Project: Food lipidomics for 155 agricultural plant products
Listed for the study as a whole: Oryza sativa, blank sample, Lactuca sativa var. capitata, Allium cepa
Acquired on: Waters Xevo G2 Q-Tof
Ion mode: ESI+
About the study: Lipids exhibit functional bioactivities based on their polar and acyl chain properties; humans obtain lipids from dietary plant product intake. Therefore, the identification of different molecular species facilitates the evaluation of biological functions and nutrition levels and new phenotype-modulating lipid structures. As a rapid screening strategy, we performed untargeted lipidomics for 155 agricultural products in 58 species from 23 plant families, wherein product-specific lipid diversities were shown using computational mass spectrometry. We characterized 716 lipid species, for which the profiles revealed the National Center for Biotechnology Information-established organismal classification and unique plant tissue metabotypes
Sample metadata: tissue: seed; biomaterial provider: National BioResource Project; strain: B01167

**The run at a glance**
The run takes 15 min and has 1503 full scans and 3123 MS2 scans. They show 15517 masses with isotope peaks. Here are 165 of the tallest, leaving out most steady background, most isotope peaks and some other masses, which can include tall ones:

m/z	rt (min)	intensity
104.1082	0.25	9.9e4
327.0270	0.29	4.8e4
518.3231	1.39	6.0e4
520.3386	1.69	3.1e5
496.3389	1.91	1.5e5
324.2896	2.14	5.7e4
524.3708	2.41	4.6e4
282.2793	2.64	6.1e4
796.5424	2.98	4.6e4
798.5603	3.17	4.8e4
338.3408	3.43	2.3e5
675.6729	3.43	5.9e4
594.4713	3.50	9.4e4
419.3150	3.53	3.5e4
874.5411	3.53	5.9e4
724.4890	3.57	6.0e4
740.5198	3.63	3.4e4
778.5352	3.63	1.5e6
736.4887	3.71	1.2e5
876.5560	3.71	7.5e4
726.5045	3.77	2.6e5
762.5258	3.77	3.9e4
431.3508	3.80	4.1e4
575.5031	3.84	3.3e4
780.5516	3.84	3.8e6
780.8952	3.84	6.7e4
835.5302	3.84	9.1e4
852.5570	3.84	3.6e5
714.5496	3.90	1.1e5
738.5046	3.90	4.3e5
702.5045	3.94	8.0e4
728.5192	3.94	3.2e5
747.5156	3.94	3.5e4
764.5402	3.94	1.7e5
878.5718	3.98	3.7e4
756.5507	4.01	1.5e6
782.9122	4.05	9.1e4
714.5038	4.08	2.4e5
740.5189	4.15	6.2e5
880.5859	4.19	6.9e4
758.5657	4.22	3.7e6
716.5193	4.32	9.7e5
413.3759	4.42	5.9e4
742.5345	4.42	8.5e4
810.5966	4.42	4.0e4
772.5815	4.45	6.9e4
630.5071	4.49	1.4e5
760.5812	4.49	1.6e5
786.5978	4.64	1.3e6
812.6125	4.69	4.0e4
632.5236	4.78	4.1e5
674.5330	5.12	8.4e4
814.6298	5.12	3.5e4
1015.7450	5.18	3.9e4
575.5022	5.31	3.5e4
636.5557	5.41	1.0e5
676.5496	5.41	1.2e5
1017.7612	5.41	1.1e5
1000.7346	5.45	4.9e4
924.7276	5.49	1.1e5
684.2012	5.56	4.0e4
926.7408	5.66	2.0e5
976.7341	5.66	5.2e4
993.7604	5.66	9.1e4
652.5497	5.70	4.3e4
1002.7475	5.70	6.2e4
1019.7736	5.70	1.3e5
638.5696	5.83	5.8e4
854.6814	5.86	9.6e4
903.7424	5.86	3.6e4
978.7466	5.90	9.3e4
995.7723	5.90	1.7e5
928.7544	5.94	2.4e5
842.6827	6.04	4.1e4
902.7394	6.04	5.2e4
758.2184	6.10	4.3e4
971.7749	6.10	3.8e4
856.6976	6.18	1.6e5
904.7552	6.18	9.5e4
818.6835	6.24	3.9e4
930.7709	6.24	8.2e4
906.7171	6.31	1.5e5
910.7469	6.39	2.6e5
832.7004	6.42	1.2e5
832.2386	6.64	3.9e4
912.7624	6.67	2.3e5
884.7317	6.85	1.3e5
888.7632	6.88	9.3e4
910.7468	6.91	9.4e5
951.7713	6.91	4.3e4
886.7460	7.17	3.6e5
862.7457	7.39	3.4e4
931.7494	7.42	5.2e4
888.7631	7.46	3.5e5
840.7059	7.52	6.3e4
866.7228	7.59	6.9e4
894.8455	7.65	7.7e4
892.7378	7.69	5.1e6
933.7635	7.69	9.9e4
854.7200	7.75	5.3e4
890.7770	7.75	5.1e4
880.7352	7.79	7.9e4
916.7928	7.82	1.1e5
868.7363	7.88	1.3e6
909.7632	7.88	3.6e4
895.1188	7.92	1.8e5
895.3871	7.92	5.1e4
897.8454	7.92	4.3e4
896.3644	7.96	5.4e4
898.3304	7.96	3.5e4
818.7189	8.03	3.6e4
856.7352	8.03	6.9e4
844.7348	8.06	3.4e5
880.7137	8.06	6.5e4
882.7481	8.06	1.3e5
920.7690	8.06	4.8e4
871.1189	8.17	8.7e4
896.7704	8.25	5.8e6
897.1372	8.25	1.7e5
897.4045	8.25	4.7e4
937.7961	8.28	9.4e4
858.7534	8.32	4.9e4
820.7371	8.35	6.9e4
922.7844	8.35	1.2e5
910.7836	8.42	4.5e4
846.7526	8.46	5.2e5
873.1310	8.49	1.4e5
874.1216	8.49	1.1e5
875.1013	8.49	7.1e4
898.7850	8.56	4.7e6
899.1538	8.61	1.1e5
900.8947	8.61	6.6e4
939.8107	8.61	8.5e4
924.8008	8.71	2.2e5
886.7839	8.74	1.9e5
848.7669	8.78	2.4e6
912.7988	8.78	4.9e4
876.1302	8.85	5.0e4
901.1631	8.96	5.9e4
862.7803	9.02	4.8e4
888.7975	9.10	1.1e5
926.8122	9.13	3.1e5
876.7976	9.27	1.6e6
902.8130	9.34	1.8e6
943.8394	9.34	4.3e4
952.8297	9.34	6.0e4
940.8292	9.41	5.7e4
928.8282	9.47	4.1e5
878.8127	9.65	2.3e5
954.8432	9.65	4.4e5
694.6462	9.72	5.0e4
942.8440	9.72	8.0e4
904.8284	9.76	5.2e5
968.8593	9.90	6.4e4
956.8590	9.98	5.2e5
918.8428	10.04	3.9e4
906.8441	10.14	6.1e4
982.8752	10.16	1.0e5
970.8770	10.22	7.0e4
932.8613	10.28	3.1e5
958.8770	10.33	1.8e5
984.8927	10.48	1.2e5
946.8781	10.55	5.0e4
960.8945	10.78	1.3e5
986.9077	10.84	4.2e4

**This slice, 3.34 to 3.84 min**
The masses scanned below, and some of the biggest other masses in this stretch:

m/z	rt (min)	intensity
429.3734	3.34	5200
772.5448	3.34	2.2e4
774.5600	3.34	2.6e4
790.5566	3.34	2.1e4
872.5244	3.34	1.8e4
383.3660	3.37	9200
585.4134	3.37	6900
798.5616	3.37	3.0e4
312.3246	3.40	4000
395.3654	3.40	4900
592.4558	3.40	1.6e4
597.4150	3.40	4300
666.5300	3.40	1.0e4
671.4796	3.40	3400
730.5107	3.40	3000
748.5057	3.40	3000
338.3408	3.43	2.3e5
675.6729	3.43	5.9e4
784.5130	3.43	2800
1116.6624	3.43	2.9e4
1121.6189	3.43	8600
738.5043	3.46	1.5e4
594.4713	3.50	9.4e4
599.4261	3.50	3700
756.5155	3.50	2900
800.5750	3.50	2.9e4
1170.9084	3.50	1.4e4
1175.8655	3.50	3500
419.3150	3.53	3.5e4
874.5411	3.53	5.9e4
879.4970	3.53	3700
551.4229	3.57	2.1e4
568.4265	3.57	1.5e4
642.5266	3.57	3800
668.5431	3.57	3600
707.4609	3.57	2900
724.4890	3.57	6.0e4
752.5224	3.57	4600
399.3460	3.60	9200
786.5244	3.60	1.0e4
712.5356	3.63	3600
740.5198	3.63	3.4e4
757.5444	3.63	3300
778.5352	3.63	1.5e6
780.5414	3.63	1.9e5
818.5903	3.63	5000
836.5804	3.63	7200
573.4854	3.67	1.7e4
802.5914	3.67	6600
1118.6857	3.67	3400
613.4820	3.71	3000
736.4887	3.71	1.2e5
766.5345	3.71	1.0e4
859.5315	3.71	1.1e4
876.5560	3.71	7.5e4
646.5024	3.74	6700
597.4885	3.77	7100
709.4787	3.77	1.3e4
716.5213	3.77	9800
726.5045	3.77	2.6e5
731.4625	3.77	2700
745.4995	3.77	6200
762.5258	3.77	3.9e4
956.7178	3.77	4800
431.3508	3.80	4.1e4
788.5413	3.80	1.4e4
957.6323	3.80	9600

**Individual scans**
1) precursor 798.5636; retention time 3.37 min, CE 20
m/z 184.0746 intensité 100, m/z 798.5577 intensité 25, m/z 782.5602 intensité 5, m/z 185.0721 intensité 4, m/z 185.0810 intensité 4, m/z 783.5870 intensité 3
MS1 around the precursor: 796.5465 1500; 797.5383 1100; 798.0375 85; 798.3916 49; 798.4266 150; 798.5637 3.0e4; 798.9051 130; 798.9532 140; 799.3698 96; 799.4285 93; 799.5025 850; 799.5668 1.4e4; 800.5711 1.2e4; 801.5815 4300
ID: Ion C44H81NO9P+, likely [M+H]+ of C44H80NO9P; structure open. Class: Glycerophospholipids.
Fragment ions: m/z 184.0746 C5H15NO4P+

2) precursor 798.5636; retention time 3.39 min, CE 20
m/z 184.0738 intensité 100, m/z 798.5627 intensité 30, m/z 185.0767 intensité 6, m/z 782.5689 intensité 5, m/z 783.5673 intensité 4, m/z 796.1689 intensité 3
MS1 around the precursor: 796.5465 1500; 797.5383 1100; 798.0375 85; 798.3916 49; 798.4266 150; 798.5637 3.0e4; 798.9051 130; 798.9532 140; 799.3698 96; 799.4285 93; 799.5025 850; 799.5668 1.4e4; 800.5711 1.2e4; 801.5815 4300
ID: Ion C44H81NO9P+, likely [M+H]+ of C44H80NO9P; structure open. Class: Glycerophospholipids.
Fragment ions: m/z 798.5627 precursor; m/z 184.0738 C5H15NO4P+

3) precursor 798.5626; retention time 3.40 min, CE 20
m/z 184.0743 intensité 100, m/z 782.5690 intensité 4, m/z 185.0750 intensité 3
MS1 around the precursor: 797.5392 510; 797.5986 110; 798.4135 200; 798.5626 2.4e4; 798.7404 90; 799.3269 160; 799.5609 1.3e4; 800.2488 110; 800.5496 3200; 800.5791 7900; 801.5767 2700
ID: Ion C44H81NO9P+, likely [M+H]+ of C44H80NO9P; structure open. Class: Glycerophospholipids.
Fragment ions: m/z 184.0743 C5H15NO4P+

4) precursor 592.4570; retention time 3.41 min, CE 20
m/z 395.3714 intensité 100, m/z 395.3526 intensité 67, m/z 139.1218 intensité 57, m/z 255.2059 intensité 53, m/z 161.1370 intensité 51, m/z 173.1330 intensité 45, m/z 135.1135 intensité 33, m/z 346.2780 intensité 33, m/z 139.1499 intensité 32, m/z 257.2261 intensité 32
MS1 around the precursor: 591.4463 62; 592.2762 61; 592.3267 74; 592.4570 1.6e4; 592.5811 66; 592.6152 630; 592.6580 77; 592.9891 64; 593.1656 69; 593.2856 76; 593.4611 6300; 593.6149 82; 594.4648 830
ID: Tentative composition C35H62NO6+. Class: Steroids and steroid derivatives.
Fragment ions: m/z 395.3714 C29H47+; m/z 395.3526 C25H47O3+; m/z 346.2780 C22H36NO2+; m/z 257.2261 C19H29+; m/z 173.1330 C13H17+; m/z 139.1499 C10H19+

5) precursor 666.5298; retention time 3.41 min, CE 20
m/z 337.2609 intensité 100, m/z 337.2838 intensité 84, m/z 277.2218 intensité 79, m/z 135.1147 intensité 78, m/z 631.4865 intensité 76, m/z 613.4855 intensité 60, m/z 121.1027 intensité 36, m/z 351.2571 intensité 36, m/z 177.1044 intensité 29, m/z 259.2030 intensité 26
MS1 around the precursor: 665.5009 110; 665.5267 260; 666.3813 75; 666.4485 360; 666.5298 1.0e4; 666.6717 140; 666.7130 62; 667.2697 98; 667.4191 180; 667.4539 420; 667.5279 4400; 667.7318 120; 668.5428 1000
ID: Tentative composition C39H72NO7+. This scan alone may not settle the call.

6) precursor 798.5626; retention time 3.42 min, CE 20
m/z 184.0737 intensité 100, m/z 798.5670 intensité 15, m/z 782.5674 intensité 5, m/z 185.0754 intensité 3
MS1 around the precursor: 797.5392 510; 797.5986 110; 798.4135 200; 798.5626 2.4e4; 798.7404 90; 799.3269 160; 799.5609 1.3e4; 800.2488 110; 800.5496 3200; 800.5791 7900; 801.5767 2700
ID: Ion C44H81NO9P+, likely [M+H]+ of C44H80NO9P; structure open. Class: Glycerophospholipids.
Fragment ions: m/z 798.5670 precursor; m/z 184.0737 C5H15NO4P+

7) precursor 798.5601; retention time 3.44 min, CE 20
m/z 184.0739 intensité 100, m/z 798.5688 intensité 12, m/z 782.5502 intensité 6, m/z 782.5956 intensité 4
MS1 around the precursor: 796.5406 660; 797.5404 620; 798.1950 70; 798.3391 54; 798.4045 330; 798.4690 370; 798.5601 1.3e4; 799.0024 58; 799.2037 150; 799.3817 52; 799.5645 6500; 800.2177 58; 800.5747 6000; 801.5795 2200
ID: Ion C44H81NO9P+, likely [M+H]+ of C44H80NO9P; structure open. Class: Glycerophospholipids.
Fragment ions: m/z 798.5688 precursor; m/z 184.0739 C5H15NO4P+

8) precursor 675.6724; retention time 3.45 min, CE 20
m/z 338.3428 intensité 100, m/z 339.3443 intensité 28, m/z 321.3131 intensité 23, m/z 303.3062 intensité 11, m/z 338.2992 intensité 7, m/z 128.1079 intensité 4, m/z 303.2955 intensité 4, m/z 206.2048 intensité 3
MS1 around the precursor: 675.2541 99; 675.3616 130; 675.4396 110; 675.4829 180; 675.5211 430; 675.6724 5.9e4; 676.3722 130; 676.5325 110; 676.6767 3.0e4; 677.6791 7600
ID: Composition C44H87N2O2+; not identified further. Class: Fatty Acyls.
Fragment ions: m/z 338.3428 C22H44NO+; m/z 303.3062 C22H39+; m/z 128.1079 C7H14NO+

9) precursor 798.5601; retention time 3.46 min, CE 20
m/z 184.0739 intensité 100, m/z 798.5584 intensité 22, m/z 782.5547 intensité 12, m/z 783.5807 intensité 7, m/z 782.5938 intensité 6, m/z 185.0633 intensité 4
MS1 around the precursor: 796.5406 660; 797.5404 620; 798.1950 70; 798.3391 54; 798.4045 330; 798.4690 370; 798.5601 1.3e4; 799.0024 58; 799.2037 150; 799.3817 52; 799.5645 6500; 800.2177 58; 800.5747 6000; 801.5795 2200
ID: Ion C44H81NO9P+, likely [M+H]+ of C44H80NO9P; structure open. Class: Glycerophospholipids.
Fragment ions: m/z 184.0739 C5H15NO4P+

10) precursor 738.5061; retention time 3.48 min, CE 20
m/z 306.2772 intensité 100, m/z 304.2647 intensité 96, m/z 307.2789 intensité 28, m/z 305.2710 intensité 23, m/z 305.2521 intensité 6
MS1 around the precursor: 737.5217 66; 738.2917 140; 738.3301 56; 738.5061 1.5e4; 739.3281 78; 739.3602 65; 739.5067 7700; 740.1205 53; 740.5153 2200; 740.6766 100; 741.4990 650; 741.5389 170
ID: Tentative composition C41H73NO8P+.

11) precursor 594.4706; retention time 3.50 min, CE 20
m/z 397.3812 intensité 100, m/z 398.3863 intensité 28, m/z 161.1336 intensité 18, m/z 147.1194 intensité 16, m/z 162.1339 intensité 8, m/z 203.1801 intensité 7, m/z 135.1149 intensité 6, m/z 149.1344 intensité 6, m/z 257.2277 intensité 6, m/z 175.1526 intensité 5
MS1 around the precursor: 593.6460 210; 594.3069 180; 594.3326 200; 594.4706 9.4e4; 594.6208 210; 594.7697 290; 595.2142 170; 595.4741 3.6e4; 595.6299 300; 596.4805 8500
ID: Tentatively Daucosterol, CCC(CCC(C)C1CCC2C3CC=C4CC(OC5OC(CO)C(O)C(O)C5O)CCC4(C)C3CCC12C)C(C)C or a related isomer (C35H60O6, [M+NH4]+). This scan alone may not settle the call.
Fragment ions: m/z 397.3812 C29H49+; m/z 257.2277 C19H29+; m/z 203.1801 C15H23+; m/z 161.1336 C12H17+; m/z 149.1344 C11H17+

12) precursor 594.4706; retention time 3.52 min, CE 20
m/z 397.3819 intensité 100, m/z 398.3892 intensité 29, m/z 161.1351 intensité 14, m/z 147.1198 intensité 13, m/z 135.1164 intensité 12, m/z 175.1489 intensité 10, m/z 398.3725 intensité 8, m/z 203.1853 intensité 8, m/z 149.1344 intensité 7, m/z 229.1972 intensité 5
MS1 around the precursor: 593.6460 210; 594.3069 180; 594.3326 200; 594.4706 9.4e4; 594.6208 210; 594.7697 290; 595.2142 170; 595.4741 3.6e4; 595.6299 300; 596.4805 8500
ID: Formula C35H60O6, ion [M+NH4]+. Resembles Daucosterol (CCC(CCC(C)C1CCC2C3CC=C4CC(OC5OC(CO)C(O)C(O)C5O)CCC4(C)C3CCC12C)C(C)C) but not peak for peak; possibly an isomer. Class: Lipids and lipid-like molecules > Steroids and steroid derivatives.
Fragment ions: m/z 397.3819 C29H49+; m/z 229.1972 C17H25+; m/z 175.1489 C13H19+; m/z 149.1344 C11H17+; m/z 135.1164 C10H15+

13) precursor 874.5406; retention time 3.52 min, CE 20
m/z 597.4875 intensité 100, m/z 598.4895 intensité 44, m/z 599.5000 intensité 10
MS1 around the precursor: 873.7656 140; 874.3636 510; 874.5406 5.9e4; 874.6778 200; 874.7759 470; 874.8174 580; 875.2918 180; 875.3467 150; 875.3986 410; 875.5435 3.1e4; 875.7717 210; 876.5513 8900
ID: Fragments are those of a phosphatidylinositol. Mass fits PI 36:5, C45H77O13P, as [M+NH4]+. Sum composition; the individual chains are not resolved.

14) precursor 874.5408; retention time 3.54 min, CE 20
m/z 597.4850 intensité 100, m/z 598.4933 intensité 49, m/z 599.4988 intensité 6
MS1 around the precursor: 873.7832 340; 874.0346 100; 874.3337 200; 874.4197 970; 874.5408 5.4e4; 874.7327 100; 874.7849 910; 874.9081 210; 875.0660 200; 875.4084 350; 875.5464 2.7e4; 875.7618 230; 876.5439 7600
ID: Composition C45H81NO13P+; not identified further. Class: Glycerophospholipids.
Fragment ions: m/z 598.4933 C35H69NO4P+

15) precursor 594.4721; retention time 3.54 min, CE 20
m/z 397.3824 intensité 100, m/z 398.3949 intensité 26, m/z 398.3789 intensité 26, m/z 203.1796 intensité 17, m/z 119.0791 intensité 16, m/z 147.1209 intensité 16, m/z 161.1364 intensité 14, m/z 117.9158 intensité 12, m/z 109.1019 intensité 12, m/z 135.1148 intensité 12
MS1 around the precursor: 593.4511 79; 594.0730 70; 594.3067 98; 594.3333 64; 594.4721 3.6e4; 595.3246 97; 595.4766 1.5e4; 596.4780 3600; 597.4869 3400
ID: Composition C35H64NO6+; not identified further. Class: Steroids and steroid derivatives.
Fragment ions: m/z 398.3789 C28H48N+; m/z 397.3824 C29H49+; m/z 203.1796 C15H23+; m/z 109.1019 C8H13+

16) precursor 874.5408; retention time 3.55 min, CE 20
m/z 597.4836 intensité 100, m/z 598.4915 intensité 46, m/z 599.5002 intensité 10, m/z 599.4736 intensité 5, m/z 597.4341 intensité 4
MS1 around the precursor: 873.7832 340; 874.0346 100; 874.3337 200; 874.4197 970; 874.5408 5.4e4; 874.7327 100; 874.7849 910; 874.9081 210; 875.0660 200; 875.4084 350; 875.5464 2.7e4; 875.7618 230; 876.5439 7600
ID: PI 36:5, C45H77O13P, [M+NH4]+; phosphatidylinositol by its class-specific fragments. Sum composition; the individual chains are not resolved.

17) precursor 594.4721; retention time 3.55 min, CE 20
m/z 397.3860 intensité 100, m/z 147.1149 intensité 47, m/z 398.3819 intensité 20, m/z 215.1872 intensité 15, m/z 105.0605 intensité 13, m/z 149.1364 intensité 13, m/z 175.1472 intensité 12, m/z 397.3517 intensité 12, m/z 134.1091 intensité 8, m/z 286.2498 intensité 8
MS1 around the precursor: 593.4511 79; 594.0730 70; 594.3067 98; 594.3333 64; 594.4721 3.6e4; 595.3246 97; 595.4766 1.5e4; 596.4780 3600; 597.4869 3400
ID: Composition C35H64NO6+; not identified further.
Fragment ions: m/z 398.3819 C28H48N+; m/z 397.3860 C29H49+

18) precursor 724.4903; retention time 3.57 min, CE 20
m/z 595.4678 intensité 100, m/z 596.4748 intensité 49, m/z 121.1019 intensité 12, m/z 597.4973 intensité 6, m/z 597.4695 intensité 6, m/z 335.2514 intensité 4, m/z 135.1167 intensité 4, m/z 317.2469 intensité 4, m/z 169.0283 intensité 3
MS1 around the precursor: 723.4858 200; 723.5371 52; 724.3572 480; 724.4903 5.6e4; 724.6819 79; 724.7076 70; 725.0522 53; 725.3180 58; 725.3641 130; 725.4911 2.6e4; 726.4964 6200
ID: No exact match. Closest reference: PE 36:6 ([M+H]+ 736.4912), shifted by -12.0000 (-C). So [M+H]+ of C40H70NO8P. Treat the relationship as a lead only.
Fragment ions: m/z 317.2469 C21H33O2+; m/z 135.1167 C10H15+; m/z 121.1019 C9H13+

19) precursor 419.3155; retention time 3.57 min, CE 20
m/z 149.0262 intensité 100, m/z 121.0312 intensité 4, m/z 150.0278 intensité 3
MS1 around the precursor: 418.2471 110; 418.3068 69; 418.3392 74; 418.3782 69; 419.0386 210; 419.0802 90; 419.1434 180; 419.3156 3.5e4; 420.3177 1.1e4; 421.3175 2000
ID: Composition C26H43O4+; not identified further. This scan alone may not settle the call. Much of the strong signal is not assigned to this ion.

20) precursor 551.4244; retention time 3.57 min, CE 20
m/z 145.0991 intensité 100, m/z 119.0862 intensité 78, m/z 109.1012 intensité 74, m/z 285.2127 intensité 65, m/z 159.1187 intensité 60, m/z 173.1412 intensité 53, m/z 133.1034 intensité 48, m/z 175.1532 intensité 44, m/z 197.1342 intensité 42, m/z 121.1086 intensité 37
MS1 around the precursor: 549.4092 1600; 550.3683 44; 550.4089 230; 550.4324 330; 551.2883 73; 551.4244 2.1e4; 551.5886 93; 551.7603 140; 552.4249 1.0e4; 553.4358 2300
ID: Tentative composition C40H55O+. Much of the strong signal is not assigned to this ion.

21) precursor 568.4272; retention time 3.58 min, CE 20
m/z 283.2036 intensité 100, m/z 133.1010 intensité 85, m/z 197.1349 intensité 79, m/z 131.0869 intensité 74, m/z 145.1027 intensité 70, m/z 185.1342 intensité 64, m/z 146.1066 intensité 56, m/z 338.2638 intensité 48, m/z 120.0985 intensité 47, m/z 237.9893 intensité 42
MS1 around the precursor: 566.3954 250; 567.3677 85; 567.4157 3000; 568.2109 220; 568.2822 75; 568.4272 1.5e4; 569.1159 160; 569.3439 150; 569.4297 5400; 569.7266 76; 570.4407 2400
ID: By mass alone: 145.1027 C11H13+, 131.0869 C10H11+.

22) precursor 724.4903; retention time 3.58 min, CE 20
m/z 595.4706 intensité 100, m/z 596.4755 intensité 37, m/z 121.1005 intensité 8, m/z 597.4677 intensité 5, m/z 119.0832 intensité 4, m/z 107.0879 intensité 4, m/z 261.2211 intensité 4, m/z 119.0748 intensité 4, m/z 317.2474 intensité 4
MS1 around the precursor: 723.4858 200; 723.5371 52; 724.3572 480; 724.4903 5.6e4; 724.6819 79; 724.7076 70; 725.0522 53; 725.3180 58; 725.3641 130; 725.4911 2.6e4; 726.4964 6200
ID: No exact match. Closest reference: PE 36:6 ([M+H]+ 736.4912), shifted by -12.0000 (-C). Formula C40H70NO8P, [M+H]+. The scaffold is a hypothesis.
Fragment ions: m/z 317.2474 C21H33O2+; m/z 261.2211 C18H29O+; m/z 121.1005 C9H13+

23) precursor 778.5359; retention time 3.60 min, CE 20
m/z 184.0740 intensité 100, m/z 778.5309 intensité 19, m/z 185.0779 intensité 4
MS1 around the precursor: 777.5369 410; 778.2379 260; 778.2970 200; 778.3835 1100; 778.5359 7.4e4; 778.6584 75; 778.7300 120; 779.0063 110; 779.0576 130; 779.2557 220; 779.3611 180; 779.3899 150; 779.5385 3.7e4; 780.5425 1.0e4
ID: Ion C44H77NO8P+, likely [M+H]+ of C44H76NO8P; structure open. Class: Glycerophospholipids.
Fragment ions: m/z 184.0740 C5H15NO4P+

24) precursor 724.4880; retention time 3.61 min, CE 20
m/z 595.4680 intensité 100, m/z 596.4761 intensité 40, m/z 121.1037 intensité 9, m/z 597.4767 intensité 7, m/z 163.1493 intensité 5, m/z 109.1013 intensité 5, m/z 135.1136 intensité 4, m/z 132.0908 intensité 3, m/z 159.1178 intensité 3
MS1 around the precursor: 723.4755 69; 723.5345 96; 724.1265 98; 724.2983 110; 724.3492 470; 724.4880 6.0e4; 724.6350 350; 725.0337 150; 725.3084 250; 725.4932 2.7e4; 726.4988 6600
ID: Composition C40H71NO8P+; not identified further. Class: Glycerophospholipids.
Fragment ions: m/z 163.1493 C12H19+; m/z 109.1013 C8H13+

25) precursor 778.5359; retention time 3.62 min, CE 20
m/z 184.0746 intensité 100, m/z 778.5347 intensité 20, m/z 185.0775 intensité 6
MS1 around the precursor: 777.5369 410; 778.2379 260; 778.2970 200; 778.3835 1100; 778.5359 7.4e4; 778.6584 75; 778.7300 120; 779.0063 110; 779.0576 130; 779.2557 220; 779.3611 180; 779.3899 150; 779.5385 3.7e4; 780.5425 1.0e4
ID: Ion C44H77NO8P+, likely [M+H]+ of C44H76NO8P; structure open. Class: Glycerophospholipids.
Fragment ions: m/z 778.5347 precursor; m/z 184.0746 C5H15NO4P+

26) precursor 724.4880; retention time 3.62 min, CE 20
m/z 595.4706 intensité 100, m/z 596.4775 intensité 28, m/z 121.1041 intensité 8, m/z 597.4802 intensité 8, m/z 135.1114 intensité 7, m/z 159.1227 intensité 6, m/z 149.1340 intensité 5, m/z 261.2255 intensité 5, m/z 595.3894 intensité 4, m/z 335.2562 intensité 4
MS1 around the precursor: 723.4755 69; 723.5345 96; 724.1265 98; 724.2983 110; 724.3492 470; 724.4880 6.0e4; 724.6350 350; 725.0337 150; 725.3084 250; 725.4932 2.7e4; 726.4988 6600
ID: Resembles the [M+H]+ spectrum of PE 36:6 (m/z 736.4912); the precursor differs by -C. Ion C40H71NO8P+, neutral C40H70NO8P. Treat the relationship as a lead only.
Fragment ions: m/z 149.1340 C11H17+

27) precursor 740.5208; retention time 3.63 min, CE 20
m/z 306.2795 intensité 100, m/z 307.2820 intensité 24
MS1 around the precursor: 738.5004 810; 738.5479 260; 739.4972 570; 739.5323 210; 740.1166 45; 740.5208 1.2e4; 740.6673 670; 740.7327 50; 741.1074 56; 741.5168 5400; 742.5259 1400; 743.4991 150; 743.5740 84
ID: [M+H]+ of C41H74NO8P; probably LNAPE 18:2/N-18:2, CCCCCC=CCC=CCCCCCCCC(=O)NCCOP(=O)(O)OCC(O)COC(=O)CCCCCCCC=CCC=CCCCCC or a near isomer. Class: Glycerophospholipids.
Fragment ions: m/z 306.2795 C20H36NO+

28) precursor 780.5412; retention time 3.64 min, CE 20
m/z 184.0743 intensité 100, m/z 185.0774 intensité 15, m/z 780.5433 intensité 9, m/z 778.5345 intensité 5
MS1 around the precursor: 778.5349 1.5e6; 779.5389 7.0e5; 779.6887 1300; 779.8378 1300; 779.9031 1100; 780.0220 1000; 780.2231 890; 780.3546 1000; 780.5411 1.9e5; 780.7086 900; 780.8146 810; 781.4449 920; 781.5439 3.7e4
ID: Likely the lipid PC 36:6 (C44H76NO8P, [M+H]+). The selected precursor is its M+2 isotope peak.

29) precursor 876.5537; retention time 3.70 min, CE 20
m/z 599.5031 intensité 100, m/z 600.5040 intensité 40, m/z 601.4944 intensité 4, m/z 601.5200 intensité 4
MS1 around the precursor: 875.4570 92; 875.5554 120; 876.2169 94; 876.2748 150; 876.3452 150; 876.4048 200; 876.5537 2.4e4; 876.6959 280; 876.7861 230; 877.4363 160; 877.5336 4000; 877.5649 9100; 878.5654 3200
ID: Tentative composition C45H83NO13P+. Class: Glycerophospholipids.

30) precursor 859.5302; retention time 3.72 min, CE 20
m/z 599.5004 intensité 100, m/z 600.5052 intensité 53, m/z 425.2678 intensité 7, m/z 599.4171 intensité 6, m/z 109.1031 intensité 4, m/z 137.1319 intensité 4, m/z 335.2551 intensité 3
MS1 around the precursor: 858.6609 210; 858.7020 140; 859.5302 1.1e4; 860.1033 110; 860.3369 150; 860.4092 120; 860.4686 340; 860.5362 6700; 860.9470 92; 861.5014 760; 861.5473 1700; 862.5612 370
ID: Likely the lipid PI 36:4 (C45H79O13P, [M+H]+).
Fragment ions: m/z 599.4171 C33H59O9+; m/z 109.1031 C8H13+

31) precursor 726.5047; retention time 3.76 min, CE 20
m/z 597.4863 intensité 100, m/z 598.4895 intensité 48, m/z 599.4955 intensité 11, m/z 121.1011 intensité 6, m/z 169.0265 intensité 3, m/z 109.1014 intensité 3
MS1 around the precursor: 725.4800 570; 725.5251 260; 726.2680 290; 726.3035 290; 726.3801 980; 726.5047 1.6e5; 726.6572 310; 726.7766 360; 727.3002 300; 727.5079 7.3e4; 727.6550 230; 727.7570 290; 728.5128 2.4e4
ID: Composition C40H73NO8P+; not identified further.

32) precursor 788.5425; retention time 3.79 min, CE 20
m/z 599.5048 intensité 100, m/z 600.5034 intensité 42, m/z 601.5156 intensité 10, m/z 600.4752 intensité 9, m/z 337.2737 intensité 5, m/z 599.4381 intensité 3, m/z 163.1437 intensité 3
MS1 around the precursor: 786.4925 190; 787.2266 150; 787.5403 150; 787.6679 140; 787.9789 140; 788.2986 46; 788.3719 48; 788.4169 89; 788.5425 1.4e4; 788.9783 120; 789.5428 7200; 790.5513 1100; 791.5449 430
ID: Composition C42H79NO10P+; not identified further. Class: Glycerophospholipids.
Fragment ions: m/z 600.5034 C38H66NO4+; m/z 600.4752 C34H67NO5P+; m/z 599.5048 C39H67O4+; m/z 337.2737 C21H37O3+

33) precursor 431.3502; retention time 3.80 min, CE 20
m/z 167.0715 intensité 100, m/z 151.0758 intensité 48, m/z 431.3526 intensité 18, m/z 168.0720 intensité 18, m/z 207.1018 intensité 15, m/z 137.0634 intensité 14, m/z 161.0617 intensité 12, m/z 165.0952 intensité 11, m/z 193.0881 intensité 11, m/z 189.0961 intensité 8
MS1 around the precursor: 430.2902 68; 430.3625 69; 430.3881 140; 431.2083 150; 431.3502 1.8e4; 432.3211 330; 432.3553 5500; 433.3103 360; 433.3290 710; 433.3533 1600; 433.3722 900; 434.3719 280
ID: Ion C28H47O3+, likely [M+H]+ of C28H46O3; structure open.
Fragment ions: m/z 431.3526 precursor; m/z 207.1018 C12H15O3+; m/z 193.0881 C11H13O3+; m/z 167.0715 C9H11O3+; m/z 161.0617 C10H9O2+; m/z 151.0758 C9H11O2+
Chance of each structure for C28H46O3 [M+H]+: CC1=C(C)C2=C(CCC(C)(CCCC(C)CCCC(C)CCCC(C)C)O2)C(=O)C1=O (0.11); CC(=CCC1=C(O)C(C)=C(C)C(=O)C1=O)CCCC(C)CCCC(C)CCCC(C)C (0.06); Cc1c(O)cc2c(c1C)OC(C)(CCCC(C)CCCC(C)CCCC(C)C)CC2=O (0.05); Cc1c(O)cc2c(c1C=O)OC(C)(CCCC(C)CCCC(C)CCCC(C)C)CC2 (0.03); none of these (0.75)

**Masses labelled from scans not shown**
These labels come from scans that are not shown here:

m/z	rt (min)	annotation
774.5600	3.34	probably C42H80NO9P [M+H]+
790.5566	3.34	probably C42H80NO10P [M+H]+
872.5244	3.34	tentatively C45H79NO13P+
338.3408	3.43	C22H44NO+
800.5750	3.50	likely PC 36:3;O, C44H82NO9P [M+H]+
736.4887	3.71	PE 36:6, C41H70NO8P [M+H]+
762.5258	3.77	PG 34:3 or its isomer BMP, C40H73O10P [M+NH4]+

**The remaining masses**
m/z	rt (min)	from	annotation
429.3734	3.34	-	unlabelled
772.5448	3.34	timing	probably [M+H-H2O]+ of the molecule that gives 790.5566 (C42H80NO10P)
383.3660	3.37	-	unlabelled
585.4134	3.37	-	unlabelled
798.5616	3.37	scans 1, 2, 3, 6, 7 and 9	probably C44H80NO9P [M+H]+
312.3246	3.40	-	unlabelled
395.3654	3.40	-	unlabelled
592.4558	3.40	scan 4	tentatively C35H62NO6+
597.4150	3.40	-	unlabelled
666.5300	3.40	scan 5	tentatively C39H72NO7+
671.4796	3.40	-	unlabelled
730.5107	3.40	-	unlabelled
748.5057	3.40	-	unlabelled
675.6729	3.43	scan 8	C44H87N2O2+
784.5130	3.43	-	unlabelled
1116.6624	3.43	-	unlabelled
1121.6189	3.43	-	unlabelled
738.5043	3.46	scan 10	tentatively C41H73NO8P+
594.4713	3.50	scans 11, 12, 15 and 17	tentatively Daucosterol or an isomer, C35H60O6 [M+NH4]+
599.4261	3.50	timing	probably [M+Na]+ of the molecule that gives 594.4713 (tentatively Daucosterol or an isomer)
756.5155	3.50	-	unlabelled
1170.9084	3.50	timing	probably [2M+NH4]+ of the molecule that gives 594.4713 (tentatively Daucosterol or an isomer)
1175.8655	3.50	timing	probably [2M+Na]+ of the molecule that gives 594.4713 (tentatively Daucosterol or an isomer)
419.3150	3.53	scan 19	probably C26H43O4+ (the spectrum may be mixed)
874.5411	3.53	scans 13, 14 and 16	PI 36:5, C45H77O13P [M+NH4]+
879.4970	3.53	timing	probably [M+Na]+ of the molecule that gives 874.5411 (PI 36:5)
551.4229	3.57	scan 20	tentatively C40H55O+ (the spectrum may be mixed)
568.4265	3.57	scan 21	unlabelled
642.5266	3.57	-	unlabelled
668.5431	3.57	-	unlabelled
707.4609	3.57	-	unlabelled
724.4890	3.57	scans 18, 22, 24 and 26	probably C40H70NO8P [M+H]+
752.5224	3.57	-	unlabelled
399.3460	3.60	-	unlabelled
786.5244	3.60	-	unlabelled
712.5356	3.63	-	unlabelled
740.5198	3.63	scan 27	likely LNAPE 18:2/N-18:2 or an isomer, C41H74NO8P [M+H]+
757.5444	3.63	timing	probably [M+NH4]+ of the molecule that gives 740.5198 (likely LNAPE 18:2/N-18:2 or an isomer)
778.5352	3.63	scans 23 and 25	probably C44H76NO8P [M+H]+
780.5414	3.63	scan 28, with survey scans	probably an isotope peak of 778.5352
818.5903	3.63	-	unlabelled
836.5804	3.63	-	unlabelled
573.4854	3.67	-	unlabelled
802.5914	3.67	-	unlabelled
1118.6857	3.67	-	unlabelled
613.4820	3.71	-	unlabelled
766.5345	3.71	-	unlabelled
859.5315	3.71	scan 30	likely PI 36:4, C45H79O13P [M+H]+
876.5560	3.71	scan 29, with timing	probably [M+NH4]+ of the molecule that gives 859.5315 (likely PI 36:4)
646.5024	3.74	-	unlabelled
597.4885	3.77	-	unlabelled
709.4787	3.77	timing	probably [M+H]+ of the molecule that gives 726.5045 (C40H69O8P)
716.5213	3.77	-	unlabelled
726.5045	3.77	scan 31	probably C40H73NO8P+, which with 709.4787 and 731.4625 fits [M+NH4]+ of C40H69O8P
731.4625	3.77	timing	probably [M+Na]+ of the molecule that gives 726.5045 (C40H69O8P)
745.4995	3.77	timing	probably [M+H]+ of the molecule that gives 762.5258 (PG 34:3 or its isomer BMP)
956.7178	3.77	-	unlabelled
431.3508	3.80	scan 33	probably C28H46O3 [M+H]+
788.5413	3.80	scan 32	C42H79NO10P+
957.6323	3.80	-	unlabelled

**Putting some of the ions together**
- At 3.34 min, 2 masses probably come from one molecule, C42H80NO10P: 790.5566 [M+H]+ and 772.5448 [M+H-H2O]+.
- At 3.50 min, 4 masses probably come from one molecule, tentatively Daucosterol or an isomer (C35H60O6): 594.4713 [M+NH4]+, 599.4261 [M+Na]+, 1175.8655 [2M+Na]+ and 1170.9084 [2M+NH4]+.
- At 3.53 min, 2 masses probably come from one molecule, PI 36:5 (C45H77O13P): 874.5411 [M+NH4]+ and 879.4970 [M+Na]+.
- At 3.63 min, 2 masses probably come from one molecule, likely LNAPE 18:2/N-18:2 or an isomer (C41H74NO8P): 740.5198 [M+H]+ and 757.5444 [M+NH4]+.
- At 3.71 min, 2 masses probably come from one molecule, likely PI 36:4 (C45H79O13P): 859.5315 [M+H]+ and 876.5560 [M+NH4]+.
- At 3.77 min, 2 masses probably come from one molecule, PG 34:3 or its isomer BMP (C40H73O10P): 762.5258 [M+NH4]+ and 745.4995 [M+H]+.
- At 3.77 min, 3 masses probably come from one molecule, C40H69O8P: 726.5045 [M+NH4]+, 709.4787 [M+H]+ and 731.4625 [M+Na]+.